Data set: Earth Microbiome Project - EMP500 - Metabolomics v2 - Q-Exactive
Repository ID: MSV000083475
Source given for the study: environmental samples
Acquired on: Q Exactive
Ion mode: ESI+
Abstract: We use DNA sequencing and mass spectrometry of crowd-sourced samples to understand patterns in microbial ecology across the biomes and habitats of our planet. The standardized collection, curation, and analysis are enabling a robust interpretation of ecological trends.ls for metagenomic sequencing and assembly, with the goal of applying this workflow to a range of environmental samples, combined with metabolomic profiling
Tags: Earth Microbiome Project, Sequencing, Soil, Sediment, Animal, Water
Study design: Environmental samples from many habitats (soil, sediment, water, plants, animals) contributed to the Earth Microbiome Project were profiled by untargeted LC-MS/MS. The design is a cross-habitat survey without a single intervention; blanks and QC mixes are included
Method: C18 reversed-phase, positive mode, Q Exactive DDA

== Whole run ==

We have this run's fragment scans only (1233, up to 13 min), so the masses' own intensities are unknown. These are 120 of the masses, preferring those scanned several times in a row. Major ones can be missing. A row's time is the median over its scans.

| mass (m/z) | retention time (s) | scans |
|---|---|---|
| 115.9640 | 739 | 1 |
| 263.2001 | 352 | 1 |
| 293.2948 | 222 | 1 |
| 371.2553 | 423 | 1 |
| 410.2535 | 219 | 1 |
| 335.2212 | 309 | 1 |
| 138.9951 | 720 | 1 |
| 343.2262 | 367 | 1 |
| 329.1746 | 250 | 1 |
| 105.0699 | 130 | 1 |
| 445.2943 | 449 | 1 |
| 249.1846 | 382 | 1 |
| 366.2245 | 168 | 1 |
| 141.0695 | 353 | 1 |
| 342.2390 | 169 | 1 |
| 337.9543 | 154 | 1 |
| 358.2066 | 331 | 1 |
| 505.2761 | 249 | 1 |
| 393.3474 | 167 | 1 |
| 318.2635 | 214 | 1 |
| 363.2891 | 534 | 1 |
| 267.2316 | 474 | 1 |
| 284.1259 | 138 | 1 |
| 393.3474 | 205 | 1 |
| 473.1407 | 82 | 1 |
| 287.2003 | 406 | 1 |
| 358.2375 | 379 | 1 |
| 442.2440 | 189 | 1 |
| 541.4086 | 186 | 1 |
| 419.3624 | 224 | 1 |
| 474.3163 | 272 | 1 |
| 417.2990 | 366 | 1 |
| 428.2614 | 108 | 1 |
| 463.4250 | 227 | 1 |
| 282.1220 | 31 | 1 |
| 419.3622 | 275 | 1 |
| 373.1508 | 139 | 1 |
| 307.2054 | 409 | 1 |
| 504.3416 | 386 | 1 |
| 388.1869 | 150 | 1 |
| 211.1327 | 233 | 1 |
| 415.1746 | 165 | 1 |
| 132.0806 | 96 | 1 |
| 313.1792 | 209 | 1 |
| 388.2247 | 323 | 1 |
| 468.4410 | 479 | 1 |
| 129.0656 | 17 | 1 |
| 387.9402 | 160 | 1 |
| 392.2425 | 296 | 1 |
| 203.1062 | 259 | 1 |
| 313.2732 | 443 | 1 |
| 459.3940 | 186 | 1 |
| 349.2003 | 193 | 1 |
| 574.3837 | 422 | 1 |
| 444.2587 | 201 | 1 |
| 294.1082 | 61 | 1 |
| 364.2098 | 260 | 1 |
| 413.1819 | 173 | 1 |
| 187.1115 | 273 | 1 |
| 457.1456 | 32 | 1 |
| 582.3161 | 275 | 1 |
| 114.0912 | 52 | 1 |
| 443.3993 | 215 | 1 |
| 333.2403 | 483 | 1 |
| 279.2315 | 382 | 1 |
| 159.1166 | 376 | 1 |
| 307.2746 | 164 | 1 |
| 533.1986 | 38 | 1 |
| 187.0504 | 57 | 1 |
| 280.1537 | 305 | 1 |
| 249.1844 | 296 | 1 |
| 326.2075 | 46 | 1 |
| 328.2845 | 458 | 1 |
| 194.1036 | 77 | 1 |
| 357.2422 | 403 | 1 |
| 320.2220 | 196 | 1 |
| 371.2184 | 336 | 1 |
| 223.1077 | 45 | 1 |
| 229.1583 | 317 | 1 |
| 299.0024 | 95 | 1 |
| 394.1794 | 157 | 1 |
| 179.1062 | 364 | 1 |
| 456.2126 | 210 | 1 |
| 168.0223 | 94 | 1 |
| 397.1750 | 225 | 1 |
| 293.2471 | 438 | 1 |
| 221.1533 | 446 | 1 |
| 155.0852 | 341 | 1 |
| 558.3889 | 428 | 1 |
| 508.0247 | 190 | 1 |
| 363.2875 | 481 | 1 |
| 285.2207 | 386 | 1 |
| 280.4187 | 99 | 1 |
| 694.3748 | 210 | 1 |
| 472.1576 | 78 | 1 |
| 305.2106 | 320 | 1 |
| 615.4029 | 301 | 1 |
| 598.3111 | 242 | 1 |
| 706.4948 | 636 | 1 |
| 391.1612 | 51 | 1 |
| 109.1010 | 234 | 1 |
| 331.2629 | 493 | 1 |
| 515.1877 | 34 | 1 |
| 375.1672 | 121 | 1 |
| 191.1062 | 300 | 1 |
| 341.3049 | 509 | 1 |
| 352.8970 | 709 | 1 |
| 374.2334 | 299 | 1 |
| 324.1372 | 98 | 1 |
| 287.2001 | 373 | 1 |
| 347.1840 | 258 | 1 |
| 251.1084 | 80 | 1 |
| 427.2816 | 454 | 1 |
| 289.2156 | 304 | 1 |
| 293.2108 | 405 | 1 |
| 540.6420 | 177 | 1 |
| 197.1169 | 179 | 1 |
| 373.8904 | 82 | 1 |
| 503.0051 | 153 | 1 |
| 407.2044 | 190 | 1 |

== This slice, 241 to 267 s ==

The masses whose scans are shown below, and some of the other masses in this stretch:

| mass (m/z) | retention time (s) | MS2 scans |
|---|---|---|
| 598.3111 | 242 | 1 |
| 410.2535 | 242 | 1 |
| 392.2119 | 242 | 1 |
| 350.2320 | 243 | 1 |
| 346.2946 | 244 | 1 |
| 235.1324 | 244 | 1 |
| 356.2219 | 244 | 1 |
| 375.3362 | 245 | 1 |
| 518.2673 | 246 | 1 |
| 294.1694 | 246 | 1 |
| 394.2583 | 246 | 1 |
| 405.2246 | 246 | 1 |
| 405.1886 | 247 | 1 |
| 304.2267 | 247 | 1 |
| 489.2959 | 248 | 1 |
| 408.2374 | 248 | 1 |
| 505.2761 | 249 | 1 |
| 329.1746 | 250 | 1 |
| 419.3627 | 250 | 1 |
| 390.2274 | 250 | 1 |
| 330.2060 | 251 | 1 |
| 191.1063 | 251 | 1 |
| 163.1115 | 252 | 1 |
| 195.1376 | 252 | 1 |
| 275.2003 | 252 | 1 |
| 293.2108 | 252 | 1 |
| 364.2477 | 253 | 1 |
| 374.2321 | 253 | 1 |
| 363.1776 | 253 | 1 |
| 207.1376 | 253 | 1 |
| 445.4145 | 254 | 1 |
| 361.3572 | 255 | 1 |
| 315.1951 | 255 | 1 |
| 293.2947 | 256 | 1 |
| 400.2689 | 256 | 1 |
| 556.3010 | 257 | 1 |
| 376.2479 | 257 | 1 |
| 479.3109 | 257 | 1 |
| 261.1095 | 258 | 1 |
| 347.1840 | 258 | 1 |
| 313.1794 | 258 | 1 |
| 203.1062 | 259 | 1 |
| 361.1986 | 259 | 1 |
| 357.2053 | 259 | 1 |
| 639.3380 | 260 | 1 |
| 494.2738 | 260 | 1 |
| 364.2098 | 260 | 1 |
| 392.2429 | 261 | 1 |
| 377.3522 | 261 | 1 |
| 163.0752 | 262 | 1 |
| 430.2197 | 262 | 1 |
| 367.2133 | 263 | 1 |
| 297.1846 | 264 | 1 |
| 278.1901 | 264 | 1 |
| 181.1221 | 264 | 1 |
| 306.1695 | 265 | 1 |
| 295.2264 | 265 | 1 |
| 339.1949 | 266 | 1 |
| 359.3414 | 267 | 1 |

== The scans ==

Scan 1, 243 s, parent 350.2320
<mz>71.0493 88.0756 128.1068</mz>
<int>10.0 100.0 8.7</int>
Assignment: Ion formula C20H32NO4+; adduct and structure open. Confidence 0.96.
Peak formulas, by exact mass:
- 128.1068 = C7H14NO+
- 88.0756 = C4H10NO+
- 71.0493 = C4H7O+

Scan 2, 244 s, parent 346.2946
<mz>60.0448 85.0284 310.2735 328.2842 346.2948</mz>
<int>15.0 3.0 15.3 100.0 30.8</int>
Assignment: Ion C19H40NO4+, likely [M+H]+ of C19H39NO4; structure open. Confidence 0.95.
Peak formulas, by exact mass:
- 346.2948 = C19H40NO4+ (precursor)
- 328.2842 = C19H38NO3+ (loss of H2O)
- 310.2735 = C19H36NO2+ (loss of 2 H2O)
- 60.0448 = C2H6NO+

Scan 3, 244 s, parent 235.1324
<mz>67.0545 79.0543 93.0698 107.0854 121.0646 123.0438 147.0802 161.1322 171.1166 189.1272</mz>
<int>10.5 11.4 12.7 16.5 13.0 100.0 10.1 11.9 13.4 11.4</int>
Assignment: Ion formula C14H19O3+; adduct and structure open. Confidence 1.00.
Peak formulas, by exact mass:
- 189.1272 = C13H17O+ (loss of CH2O2)
- 171.1166 = C13H15+ (loss of CH2O2 + H2O)
- 161.1322 = C12H17+ (loss of C2H2O3)
- 147.0802 = C10H11O+ (loss of C4H8O2)
- 123.0438 = C7H7O2+
- 121.0646 = C8H9O+
- 107.0854 = C8H11+
- 93.0698 = C7H9+
- 79.0543 = C6H7+
- 67.0545 = C5H7+

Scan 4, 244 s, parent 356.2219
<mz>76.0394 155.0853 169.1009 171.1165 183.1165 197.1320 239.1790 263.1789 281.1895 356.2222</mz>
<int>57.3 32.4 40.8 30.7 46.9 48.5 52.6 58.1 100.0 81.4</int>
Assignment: Best ion formula, uncertain: C22H30NO3+. Confidence 0.78.
Peak formulas, by exact mass:
- 356.2222 = C22H30NO3+ (precursor)
- 281.1895 = C20H25O+ (loss of C2H5NO2)
- 263.1789 = C20H23+ (loss of C2H7NO3)
- 239.1790 = C18H23+
- 197.1320 = C15H17+
- 183.1165 = C14H15+
- 171.1165 = C13H15+
- 169.1009 = C13H13+
- 155.0853 = C12H11+
- 76.0394 = C2H6NO2+

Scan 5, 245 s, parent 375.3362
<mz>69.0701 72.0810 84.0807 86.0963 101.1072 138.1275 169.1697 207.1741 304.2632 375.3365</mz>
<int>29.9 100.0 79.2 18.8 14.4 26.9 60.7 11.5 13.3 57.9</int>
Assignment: Ion C24H43N2O+, likely [M+H]+ of C24H42N2O; structure open. Confidence 0.86.
Peak formulas, by exact mass:
- 375.3365 = C24H43N2O+ (precursor)
- 304.2632 = C20H34NO+ (loss of C4H9N)
- 207.1741 = C14H23O+
- 169.1697 = C10H21N2+
- 138.1275 = C9H16N+
- 101.1072 = C5H13N2+
- 86.0963 = C5H12N+
- 84.0807 = C5H10N+
- 72.0810 = C4H10N+
- 69.0701 = C5H9+

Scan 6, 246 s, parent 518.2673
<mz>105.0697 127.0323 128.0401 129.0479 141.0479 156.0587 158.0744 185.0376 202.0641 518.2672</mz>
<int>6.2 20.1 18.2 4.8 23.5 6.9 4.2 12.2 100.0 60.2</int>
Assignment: Candidate ion formulas, none certain: C27H40N3O5S+, score 0.64. Top candidate: [M+H]+ of C27H39N3O5S. Under C27H40N3O5S+: assigned ions: 158.0744 C6H12N3S+, 156.0587 C6H10N3S+, 141.0479 C6H9N2S+, 129.0479 C5H9N2S+, 127.0323 C5H7N2S+, 105.0697 C8H9+.

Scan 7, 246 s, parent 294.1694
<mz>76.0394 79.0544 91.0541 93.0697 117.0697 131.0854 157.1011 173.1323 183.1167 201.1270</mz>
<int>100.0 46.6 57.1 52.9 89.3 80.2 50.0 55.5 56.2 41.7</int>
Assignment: Ion formula C16H24NO4+; adduct and structure open. Confidence 0.99. Likely class: Carboxylic acids and derivatives.
Peak formulas, by exact mass:
- 201.1270 = C14H17O+ (loss of C2H7NO3)
- 183.1167 = C14H15+
- 173.1323 = C13H17+
- 157.1011 = C12H13+
- 117.0697 = C9H9+
- 93.0697 = C7H9+
- 91.0541 = C7H7+
- 79.0544 = C6H7+
- 76.0394 = C2H6NO2+

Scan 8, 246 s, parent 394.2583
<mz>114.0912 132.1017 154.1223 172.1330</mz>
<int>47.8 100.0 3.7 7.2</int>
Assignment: Ion formula C22H36NO5+; adduct and structure open. Confidence 0.98.
Peak formulas, by exact mass:
- 172.1330 = C9H18NO2+
- 132.1017 = C6H14NO2+
- 114.0912 = C6H12NO+

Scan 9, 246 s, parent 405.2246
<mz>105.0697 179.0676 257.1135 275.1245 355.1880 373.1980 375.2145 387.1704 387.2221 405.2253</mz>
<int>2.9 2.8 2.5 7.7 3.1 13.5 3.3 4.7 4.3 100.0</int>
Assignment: Neutral losses: CH2O to 375.2145, CH4O to 373.1980. Fragments with one fitting formula: 105.0697 C8H9+.

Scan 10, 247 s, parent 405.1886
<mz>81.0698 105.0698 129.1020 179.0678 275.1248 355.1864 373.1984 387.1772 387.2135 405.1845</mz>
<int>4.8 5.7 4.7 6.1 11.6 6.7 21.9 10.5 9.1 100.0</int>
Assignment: Neutral losses: H2O to 387.1772. Fragments with one fitting formula: 129.1020 C6H13N2O+, 105.0698 C8H9+, 81.0698 C6H9+.

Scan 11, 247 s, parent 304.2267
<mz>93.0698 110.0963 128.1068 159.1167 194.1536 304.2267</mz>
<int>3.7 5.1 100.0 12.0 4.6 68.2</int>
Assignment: Ion formula C19H30NO2+; adduct and structure open. Confidence 0.94.
Peak formulas, by exact mass:
- 304.2267 = C19H30NO2+ (precursor)
- 194.1536 = C12H20NO+
- 159.1167 = C12H15+
- 128.1068 = C7H14NO+
- 110.0963 = C7H12N+

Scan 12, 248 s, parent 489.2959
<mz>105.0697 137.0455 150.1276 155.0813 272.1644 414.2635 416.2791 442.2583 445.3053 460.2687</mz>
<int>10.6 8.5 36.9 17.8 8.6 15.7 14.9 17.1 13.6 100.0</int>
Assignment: Best ion formula, uncertain: C27H41N2O6+. Confidence 0.55.
Peak formulas, by exact mass:
- 460.2687 = C26H38NO6+ (loss of CH3N)
- 445.3053 = C26H41N2O4+ (loss of CO2)
- 442.2583 = C26H36NO5+ (loss of CH5NO)
- 416.2791 = C25H38NO4+ (loss of C2H3NO2)
- 414.2635 = C25H36NO4+ (loss of C2H5NO2)
- 272.1644 = C17H22NO2+
- 155.0813 = C7H11N2O2+
- 150.1276 = C10H16N+
- 105.0697 = C8H9+

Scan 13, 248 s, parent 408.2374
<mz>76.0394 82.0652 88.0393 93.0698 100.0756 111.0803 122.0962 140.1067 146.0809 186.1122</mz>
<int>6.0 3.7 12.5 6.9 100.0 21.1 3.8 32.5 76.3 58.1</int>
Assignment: Best ion formula, uncertain: C22H34NO6+. Confidence 0.85.
Peak formulas, by exact mass:
- 186.1122 = C9H16NO3+
- 146.0809 = C6H12NO3+
- 140.1067 = C8H14NO+
- 111.0803 = C7H11O+
- 100.0756 = C5H10NO+
- 93.0698 = C7H9+
- 88.0393 = C3H6NO2+
- 76.0394 = C2H6NO2+

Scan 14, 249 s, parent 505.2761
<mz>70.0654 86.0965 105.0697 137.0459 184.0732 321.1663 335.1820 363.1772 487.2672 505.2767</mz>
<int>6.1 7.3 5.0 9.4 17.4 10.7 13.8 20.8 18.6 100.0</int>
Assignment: Fragments with one fitting formula: 137.0459 C5H5N4O+, 105.0697 C8H9+, 86.0965 C5H12N+, 70.0654 C4H8N+. Candidate ion formulas, none certain: C24H37N6O6+, score 0.27.

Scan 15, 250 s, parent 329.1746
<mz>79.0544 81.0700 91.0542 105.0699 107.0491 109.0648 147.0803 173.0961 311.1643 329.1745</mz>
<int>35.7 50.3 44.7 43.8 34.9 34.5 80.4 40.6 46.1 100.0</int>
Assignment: Ion formula C20H25O4+; adduct and structure open. Confidence 1.00.
Peak formulas, by exact mass:
- 329.1745 = C20H25O4+ (precursor)
- 311.1643 = C20H23O3+ (loss of H2O)
- 173.0961 = C12H13O+
- 147.0803 = C10H11O+
- 109.0648 = C7H9O+
- 107.0491 = C7H7O+
- 105.0699 = C8H9+
- 91.0542 = C7H7+
- 81.0700 = C6H9+
- 79.0544 = C6H7+

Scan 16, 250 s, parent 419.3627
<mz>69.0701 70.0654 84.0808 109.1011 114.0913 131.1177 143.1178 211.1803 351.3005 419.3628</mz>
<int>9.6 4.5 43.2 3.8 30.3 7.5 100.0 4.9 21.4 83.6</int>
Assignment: Ion C26H47N2O2+, likely [M+H]+ of C26H46N2O2; structure open. Confidence 0.76.
Peak formulas, by exact mass:
- 419.3628 = C26H47N2O2+ (precursor)
- 351.3005 = C21H39N2O2+ (loss of C5H8)
- 211.1803 = C12H23N2O+
- 143.1178 = C7H15N2O+
- 131.1177 = C6H15N2O+
- 114.0913 = C6H12NO+
- 84.0808 = C5H10N+
- 70.0654 = C4H8N+
- 69.0701 = C5H9+

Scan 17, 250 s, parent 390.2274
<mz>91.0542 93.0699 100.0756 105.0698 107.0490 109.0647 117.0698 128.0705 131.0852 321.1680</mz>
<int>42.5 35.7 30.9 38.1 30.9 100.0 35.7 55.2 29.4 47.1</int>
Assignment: Best ion formula, uncertain: C22H32NO5+. Confidence 0.84.
Peak formulas, by exact mass:
- 128.0705 = C6H10NO2+
- 117.0698 = C9H9+
- 109.0647 = C7H9O+
- 107.0490 = C7H7O+
- 105.0698 = C8H9+
- 100.0756 = C5H10NO+
- 93.0699 = C7H9+
- 91.0542 = C7H7+

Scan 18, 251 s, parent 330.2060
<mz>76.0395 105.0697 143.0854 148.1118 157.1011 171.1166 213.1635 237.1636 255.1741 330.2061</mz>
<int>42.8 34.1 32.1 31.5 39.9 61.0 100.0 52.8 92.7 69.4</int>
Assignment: Best ion formula, uncertain: C20H28NO3+. Confidence 0.53.
Peak formulas, by exact mass:
- 330.2061 = C20H28NO3+ (precursor)
- 255.1741 = C18H23O+ (loss of C2H5NO2)
- 237.1636 = C18H21+ (loss of C2H7NO3)
- 213.1635 = C16H21+
- 171.1166 = C13H15+
- 157.1011 = C12H13+
- 148.1118 = C10H14N+
- 143.0854 = C11H11+
- 105.0697 = C8H9+
- 76.0395 = C2H6NO2+

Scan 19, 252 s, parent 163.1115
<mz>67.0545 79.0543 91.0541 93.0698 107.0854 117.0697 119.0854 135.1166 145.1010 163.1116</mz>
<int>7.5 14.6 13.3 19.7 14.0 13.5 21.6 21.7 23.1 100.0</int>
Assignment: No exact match. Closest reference: Dihydrojasmonic Acid, CCCCCC1C(=O)CCC1CC(=O)O ([M+H-2H2O]+ 177.1274), shifted by -14.0157 (-CH2). Ion formula C11H15O+. The scaffold is a hypothesis.
Peak formulas, by exact mass:
- 163.1116 = C11H15O+ (precursor)
- 145.1010 = C11H13+ (loss of H2O)
- 135.1166 = C10H15+ (loss of CO)
- 119.0854 = C9H11+ (loss of C2H4O)
- 117.0697 = C9H9+ (loss of C2H6O)
- 107.0854 = C8H11+ (loss of C3H4O)
- 93.0698 = C7H9+ (loss of C4H6O)
- 91.0541 = C7H7+ (loss of C4H8O)
- 79.0543 = C6H7+ (loss of C5H8O)
- 67.0545 = C5H7+ (loss of C6H8O)

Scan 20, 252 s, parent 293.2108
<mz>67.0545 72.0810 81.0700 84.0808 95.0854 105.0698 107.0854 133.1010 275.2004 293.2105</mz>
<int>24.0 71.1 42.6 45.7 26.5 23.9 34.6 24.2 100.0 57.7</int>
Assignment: [M+H-2H2O]+ of FA 18:2;O3, C18H32O5; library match, given at the level the spectrum supports.
Peak formulas, by exact mass:
- 293.2105 = C18H29O3+ (precursor)
- 275.2004 = C18H27O2+ (loss of H2O)
- 133.1010 = C10H13+
- 107.0854 = C8H11+
- 105.0698 = C8H9+
- 95.0854 = C7H11+
- 81.0700 = C6H9+
- 67.0545 = C5H7+

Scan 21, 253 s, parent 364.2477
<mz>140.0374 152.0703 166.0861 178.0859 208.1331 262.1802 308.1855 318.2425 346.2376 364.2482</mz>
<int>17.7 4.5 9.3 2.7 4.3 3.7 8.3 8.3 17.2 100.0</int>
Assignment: Ion formula C21H34NO4+; adduct and structure open. Confidence 1.00.
Peak formulas, by exact mass:
- 364.2482 = C21H34NO4+ (precursor)
- 346.2376 = C21H32NO3+ (loss of H2O)
- 318.2425 = C20H32NO2+ (loss of CH2O2)
- 308.1855 = C17H26NO4+ (loss of C4H8)
- 262.1802 = C16H24NO2+
- 208.1331 = C12H18NO2+
- 178.0859 = C10H12NO2+
- 166.0861 = C9H12NO2+
- 152.0703 = C8H10NO2+

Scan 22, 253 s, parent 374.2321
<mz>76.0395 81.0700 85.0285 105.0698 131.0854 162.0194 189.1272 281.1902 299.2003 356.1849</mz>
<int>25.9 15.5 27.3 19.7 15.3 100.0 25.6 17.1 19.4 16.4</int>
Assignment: Best ion formula, uncertain: C22H32NO4+. Confidence 0.55.
Peak formulas, by exact mass:
- 299.2003 = C20H27O2+ (loss of C2H5NO2)
- 281.1902 = C20H25O+ (loss of C2H7NO3)
- 189.1272 = C13H17O+
- 105.0698 = C8H9+
- 85.0285 = C4H5O2+
- 81.0700 = C6H9+
- 76.0395 = C2H6NO2+

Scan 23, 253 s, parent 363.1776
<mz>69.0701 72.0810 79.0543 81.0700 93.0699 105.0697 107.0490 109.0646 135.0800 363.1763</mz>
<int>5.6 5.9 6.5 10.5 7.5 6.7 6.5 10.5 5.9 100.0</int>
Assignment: Fragments with one fitting formula: 135.0800 C9H11O+, 109.0646 C7H9O+, 107.0490 C7H7O+, 105.0697 C8H9+, 93.0699 C7H9+, 81.0700 C6H9+, 79.0543 C6H7+, 72.0810 C4H10N+, 69.0701 C5H9+.

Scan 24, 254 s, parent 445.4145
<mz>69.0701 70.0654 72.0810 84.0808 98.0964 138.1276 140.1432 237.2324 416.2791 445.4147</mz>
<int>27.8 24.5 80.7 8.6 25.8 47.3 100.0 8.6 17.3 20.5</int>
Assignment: [M+H]+ of C29H52N2O; best candidate, uncertain: CC(C)=CCNCCCCN(CC=C(C)C)CC1C(C)=CCC2C(C)(C)C(O)CCC12C. Confidence 0.56.
Ranked candidates for C29H52N2O [M+H]+:
- CC(C)=CCNCCCCN(CC=C(C)C)CC1C(C)=CCC2C(C)(C)C(O)CCC12C (0.56)
- something else (0.44)
Peak formulas, by exact mass:
- 445.4147 = C29H53N2O+ (precursor)
- 237.2324 = C15H29N2+
- 140.1432 = C9H18N+
- 138.1276 = C9H16N+
- 98.0964 = C6H12N+
- 84.0808 = C5H10N+
- 72.0810 = C4H10N+
- 70.0654 = C4H8N+
- 69.0701 = C5H9+

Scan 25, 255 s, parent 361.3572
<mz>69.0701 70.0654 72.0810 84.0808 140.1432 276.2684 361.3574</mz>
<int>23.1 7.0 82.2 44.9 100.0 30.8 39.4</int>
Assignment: Ion C24H45N2+, likely [M+H]+ of C24H44N2; structure open. Confidence 0.98.
Peak formulas, by exact mass:
- 361.3574 = C24H45N2+ (precursor)
- 276.2684 = C19H34N+ (loss of C5H11N)
- 140.1432 = C9H18N+
- 84.0808 = C5H10N+
- 72.0810 = C4H10N+
- 70.0654 = C4H8N+
- 69.0701 = C5H9+

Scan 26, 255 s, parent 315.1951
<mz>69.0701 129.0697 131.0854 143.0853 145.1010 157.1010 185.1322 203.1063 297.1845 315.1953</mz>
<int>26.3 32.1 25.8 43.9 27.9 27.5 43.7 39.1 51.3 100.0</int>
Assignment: Ion formula C20H27O3+; adduct and structure open. Confidence 1.00.
Peak formulas, by exact mass:
- 315.1953 = C20H27O3+ (precursor)
- 297.1845 = C20H25O2+ (loss of H2O)
- 203.1063 = C13H15O2+
- 185.1322 = C14H17+
- 157.1010 = C12H13+
- 145.1010 = C11H13+
- 143.0853 = C11H11+
- 129.0697 = C10H9+
- 69.0701 = C5H9+

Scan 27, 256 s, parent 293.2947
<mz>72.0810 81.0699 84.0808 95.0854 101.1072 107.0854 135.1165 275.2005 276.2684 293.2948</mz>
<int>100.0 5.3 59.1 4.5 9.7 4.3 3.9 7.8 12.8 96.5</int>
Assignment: Ion formula C19H37N2+; adduct and structure open. Confidence 1.00.
Peak formulas, by exact mass:
- 293.2948 = C19H37N2+ (precursor)
- 276.2684 = C19H34N+ (loss of NH3)
- 107.0854 = C8H11+
- 101.1072 = C5H13N2+
- 95.0854 = C7H11+
- 84.0808 = C5H10N+
- 81.0699 = C6H9+
- 72.0810 = C4H10N+

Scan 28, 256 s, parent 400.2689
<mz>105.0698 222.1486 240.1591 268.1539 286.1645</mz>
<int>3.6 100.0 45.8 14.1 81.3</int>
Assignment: Best ion formula, uncertain: C21H38NO6+. Confidence 0.55.
Peak formulas, by exact mass:
- 286.1645 = C14H24NO5+
- 268.1539 = C14H22NO4+
- 240.1591 = C13H22NO3+
- 222.1486 = C13H20NO2+

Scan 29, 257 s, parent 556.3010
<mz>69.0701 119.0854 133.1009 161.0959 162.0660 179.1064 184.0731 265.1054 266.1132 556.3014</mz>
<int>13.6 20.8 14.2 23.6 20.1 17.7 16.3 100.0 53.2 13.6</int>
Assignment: Candidate ion formulas, none certain: C30H42N3O7+, score 0.69. Top candidate: [M+H]+ of C30H41N3O7. Under C30H42N3O7+: assigned ions: 266.1132 C12H16N3O4+, 179.1064 C11H15O2+, 162.0660 C8H8N3O+, 161.0959 C11H13O+, 133.1009 C10H13+, 119.0854 C9H11+, 69.0701 C5H9+.

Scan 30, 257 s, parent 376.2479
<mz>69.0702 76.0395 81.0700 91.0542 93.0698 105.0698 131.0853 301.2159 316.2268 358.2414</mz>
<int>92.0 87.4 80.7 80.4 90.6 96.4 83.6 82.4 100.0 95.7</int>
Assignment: Neutral losses: C2H4O2 to 316.2268, C2H5NO2 to 301.2159. Fragments with one fitting formula: 105.0698 C8H9+, 93.0698 C7H9+, 91.0542 C7H7+, 81.0700 C6H9+, 76.0395 C2H6NO2+, 69.0702 C5H9+.

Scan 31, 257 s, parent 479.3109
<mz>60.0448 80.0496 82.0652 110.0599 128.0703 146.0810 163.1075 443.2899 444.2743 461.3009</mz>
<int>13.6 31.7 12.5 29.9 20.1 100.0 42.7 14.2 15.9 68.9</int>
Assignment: Ion formula C26H43N2O6+; adduct and structure open. Confidence 0.99.
Peak formulas, by exact mass:
- 461.3009 = C26H41N2O5+ (loss of H2O)
- 444.2743 = C26H38NO5+ (loss of H2O + NH3)
- 443.2899 = C26H39N2O4+ (loss of 2 H2O)
- 163.1075 = C6H15N2O3+
- 146.0810 = C6H12NO3+
- 128.0703 = C6H10NO2+
- 110.0599 = C6H8NO+
- 82.0652 = C5H8N+
- 80.0496 = C5H6N+
- 60.0448 = C2H6NO+

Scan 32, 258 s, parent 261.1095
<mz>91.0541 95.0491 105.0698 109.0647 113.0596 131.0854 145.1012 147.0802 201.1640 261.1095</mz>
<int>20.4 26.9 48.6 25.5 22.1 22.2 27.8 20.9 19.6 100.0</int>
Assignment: Ion C13H18NaO4+, likely [M+Na]+ of C13H18O4; structure open. A better scan would help confirm this. Confidence 0.83.
Peak formulas, by exact mass:
- 261.1095 = C13H18NaO4+ (precursor)
- 147.0802 = C10H11O+
- 145.1012 = C11H13+
- 113.0596 = C6H9O2+
- 109.0647 = C7H9O+
- 105.0698 = C8H9+
- 95.0491 = C6H7O+
- 91.0541 = C7H7+

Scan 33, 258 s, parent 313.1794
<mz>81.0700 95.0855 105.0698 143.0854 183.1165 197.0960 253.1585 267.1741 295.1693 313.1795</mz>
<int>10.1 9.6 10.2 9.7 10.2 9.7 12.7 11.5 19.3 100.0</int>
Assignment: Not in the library, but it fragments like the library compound (CCCCC=CC=CC1=C(C=CCCCCC(=O)O)CCC1=O) offset by -4.0313 = -H4. Likely C20H24O3, observed as [M+H]+. The scaffold is a hypothesis.
Peak formulas, by exact mass:
- 313.1795 = C20H25O3+ (precursor)
- 295.1693 = C20H23O2+ (loss of H2O)
- 267.1741 = C19H23O+ (loss of CH2O2)
- 197.0960 = C14H13O+
- 183.1165 = C14H15+
- 143.0854 = C11H11+
- 105.0698 = C8H9+
- 95.0855 = C7H11+
- 81.0700 = C6H9+

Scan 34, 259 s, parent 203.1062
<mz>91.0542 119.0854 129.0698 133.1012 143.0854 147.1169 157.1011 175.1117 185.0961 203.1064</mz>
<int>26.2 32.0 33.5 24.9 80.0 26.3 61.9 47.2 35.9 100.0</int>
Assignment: Appears at about the same time as scan 32, and together they fit one molecule, C13H18O4, as [M+Na]+ there and [M+H-2H2O]+ here. From this scan alone: Neutral losses: H2O to 185.0961, CO to 175.1117, CH2O2 to 157.1011, C2H4O2 to 143.0854. Fragments with one fitting formula: 157.1011 C12H13+, 147.1169 C11H15+, 143.0854 C11H11+, 133.1012 C10H13+, 129.0698 C10H9+, 119.0854 C9H11+, 91.0542 C7H7+.

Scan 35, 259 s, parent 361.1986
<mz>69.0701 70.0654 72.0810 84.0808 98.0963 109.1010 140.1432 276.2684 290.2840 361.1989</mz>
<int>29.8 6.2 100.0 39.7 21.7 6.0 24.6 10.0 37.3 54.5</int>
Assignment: Fragments with one fitting formula: 140.1432 C9H18N+, 109.1010 C8H13+, 98.0963 C6H12N+, 84.0808 C5H10N+, 72.0810 C4H10N+, 70.0654 C4H8N+, 69.0701 C5H9+.

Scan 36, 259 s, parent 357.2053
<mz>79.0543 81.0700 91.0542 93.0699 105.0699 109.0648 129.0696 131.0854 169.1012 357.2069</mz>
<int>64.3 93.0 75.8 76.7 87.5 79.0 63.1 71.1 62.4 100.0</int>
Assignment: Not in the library, but it fragments like Canrenoic acid (CC12CCC(=O)C=C1C=CC1C2CCC2(C)C1CCC2(O)CCC(=O)O) offset by -2.0157 = -H2. Likely C22H28O4, observed as [M+H]+. Treat the relationship as a lead only.
Peak formulas, by exact mass:
- 357.2069 = C22H29O4+ (precursor)
- 169.1012 = C13H13+
- 129.0696 = C10H9+
- 109.0648 = C7H9O+
- 105.0699 = C8H9+
- 93.0699 = C7H9+
- 91.0542 = C7H7+
- 81.0700 = C6H9+
- 79.0543 = C6H7+

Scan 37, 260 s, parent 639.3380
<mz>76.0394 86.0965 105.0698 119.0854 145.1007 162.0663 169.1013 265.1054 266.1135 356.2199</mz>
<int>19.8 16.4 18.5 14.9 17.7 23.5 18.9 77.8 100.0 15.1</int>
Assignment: Fragments with one fitting formula: 169.1013 C13H13+, 145.1007 C11H13+, 119.0854 C9H11+, 105.0698 C8H9+, 86.0965 C5H12N+, 76.0394 C2H6NO2+.

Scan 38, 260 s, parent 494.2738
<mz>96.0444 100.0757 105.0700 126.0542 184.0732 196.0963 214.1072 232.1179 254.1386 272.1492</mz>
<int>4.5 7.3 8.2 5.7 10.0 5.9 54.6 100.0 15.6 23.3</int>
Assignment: Fragments with one fitting formula: 105.0700 C8H9+, 100.0757 C5H10NO+.

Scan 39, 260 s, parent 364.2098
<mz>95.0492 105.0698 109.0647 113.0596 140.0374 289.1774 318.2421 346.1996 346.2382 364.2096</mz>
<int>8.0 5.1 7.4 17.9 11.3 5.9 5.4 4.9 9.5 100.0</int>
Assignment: Neutral losses: H2O to 346.1996, C2H5NO2 to 289.1774. Fragments with one fitting formula: 113.0596 C6H9O2+, 109.0647 C7H9O+, 105.0698 C8H9+, 95.0492 C6H7O+.

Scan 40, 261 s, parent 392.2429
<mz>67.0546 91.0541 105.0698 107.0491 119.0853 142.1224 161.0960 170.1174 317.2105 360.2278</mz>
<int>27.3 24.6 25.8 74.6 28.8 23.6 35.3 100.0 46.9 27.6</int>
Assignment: Ion formula C22H34NO5+; adduct and structure open. Confidence 0.98.
Peak formulas, by exact mass:
- 317.2105 = C20H29O3+ (loss of C2H5NO2)
- 170.1174 = C9H16NO2+
- 161.0960 = C11H13O+
- 142.1224 = C8H16NO+
- 119.0853 = C9H11+
- 107.0491 = C7H7O+
- 105.0698 = C8H9+
- 91.0541 = C7H7+
- 67.0546 = C5H7+

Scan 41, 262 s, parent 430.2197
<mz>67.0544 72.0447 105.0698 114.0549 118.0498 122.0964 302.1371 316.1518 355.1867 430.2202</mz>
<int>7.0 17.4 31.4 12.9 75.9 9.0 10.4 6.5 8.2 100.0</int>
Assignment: Best ion formula, uncertain: C19H37KNO7+. This ion alone may not settle the call. Confidence 0.71.
Peak formulas, by exact mass:
- 430.2202 = C19H37KNO7+ (precursor)
- 355.1867 = C17H32KO5+ (loss of C2H5NO2)
- 316.1518 = C13H27KNO5+
- 122.0964 = C8H12N+
- 118.0498 = C4H8NO3+
- 114.0549 = C5H8NO2+
- 105.0698 = C8H9+
- 72.0447 = C3H6NO+
- 67.0544 = C5H7+

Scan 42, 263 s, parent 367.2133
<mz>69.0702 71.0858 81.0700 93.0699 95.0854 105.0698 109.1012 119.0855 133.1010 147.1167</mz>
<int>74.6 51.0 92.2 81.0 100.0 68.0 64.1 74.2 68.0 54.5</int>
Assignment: Candidate ion formulas, none certain: C21H27N4O2+, score 0.58. Top candidate: [M+H]+ of C21H26N4O2. Under C21H27N4O2+: peaks explained: 147.1167 C11H15+, 133.1010 C10H13+, 119.0855 C9H11+, 109.1012 C8H13+, 105.0698 C8H9+, 95.0854 C7H11+, 93.0699 C7H9+, 81.0700 C6H9+, 71.0858 C5H11+, 69.0702 C5H9+.

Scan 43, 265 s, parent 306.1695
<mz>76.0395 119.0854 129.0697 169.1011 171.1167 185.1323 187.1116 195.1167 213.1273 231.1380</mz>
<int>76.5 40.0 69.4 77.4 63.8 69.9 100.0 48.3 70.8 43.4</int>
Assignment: Ion formula C17H24NO4+; adduct and structure open. Confidence 0.99.
Peak formulas, by exact mass:
- 231.1380 = C15H19O2+ (loss of C2H5NO2)
- 213.1273 = C15H17O+ (loss of C2H7NO3)
- 195.1167 = C15H15+
- 187.1116 = C13H15O+
- 185.1323 = C14H17+
- 171.1167 = C13H15+
- 169.1011 = C13H13+
- 129.0697 = C10H9+
- 119.0854 = C9H11+
- 76.0395 = C2H6NO2+

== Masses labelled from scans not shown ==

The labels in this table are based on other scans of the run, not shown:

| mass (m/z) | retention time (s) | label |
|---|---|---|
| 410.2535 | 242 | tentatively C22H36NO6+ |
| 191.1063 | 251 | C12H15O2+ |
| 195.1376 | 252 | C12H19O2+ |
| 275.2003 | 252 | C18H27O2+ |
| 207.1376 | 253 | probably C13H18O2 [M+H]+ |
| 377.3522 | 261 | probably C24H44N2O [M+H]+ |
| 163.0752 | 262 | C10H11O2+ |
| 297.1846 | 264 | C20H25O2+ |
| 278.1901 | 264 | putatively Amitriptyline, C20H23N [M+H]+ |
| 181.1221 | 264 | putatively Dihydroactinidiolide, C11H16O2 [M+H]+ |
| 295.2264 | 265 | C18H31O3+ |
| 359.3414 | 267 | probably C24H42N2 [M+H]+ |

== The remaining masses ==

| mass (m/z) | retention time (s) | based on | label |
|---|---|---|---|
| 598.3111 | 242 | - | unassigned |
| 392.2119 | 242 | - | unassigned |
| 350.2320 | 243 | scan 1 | C20H32NO4+ |
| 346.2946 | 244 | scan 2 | probably C19H39NO4 [M+H]+ |
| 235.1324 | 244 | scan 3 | C14H19O3+ |
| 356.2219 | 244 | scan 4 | tentatively C22H30NO3+ |
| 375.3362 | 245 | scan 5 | probably C24H42N2O [M+H]+ |
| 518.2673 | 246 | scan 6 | unassigned |
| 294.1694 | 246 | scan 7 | C16H24NO4+ |
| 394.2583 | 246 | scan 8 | C22H36NO5+ |
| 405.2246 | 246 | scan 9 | unassigned |
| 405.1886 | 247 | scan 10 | unassigned |
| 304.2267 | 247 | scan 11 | C19H30NO2+ |
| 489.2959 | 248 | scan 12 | tentatively C27H41N2O6+ |
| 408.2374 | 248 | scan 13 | tentatively C22H34NO6+ |
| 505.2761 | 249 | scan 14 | unassigned |
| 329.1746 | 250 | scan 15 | C20H25O4+ |
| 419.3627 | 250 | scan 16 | probably C26H46N2O2 [M+H]+ |
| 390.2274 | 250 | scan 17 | tentatively C22H32NO5+ |
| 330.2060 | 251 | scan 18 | tentatively C20H28NO3+ |
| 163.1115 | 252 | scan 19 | C11H15O+ |
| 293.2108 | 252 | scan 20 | putatively FA 18:2;O3, C18H32O5 [M+H-2H2O]+ |
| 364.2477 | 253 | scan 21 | C21H34NO4+ |
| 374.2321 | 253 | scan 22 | tentatively C22H32NO4+ |
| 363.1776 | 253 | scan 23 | unassigned |
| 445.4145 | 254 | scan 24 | tentatively CC(C)=CCNCCCCN(CC=C(C)C)CC1C(C)=CCC2C(C)(C)C(O)CCC12C, C29H52N2O [M+H]+ |
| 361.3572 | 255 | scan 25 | probably C24H44N2 [M+H]+ |
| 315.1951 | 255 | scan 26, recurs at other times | C20H27O3+ (perhaps background, or a peak's tail) |
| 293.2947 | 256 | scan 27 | C19H37N2+ |
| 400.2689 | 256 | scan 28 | tentatively C21H38NO6+ |
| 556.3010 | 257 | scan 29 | unassigned |
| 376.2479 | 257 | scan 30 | unassigned |
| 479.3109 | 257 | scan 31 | C26H43N2O6+ |
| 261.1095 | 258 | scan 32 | probably C13H18O4 [M+Na]+ |
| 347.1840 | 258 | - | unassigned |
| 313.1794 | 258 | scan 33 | probably C20H24O3 [M+H]+ |
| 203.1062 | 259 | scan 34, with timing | probably [M+H-2H2O]+ of the molecule that gives 261.1095 (C13H18O4) |
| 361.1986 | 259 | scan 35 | unassigned |
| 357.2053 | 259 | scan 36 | probably C22H28O4 [M+H]+ |
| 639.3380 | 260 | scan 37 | unassigned |
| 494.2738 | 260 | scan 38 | unassigned |
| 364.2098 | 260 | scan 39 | unassigned |
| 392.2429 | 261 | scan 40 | C22H34NO5+ |
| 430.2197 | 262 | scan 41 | tentatively C19H37KNO7+ |
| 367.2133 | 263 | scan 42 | unassigned |
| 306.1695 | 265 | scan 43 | C17H24NO4+ |
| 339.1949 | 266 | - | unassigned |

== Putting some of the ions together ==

- At 258 s, 2 masses probably come from one molecule, C13H18O4: 261.1095 [M+Na]+ and 203.1062 [M+H-2H2O]+.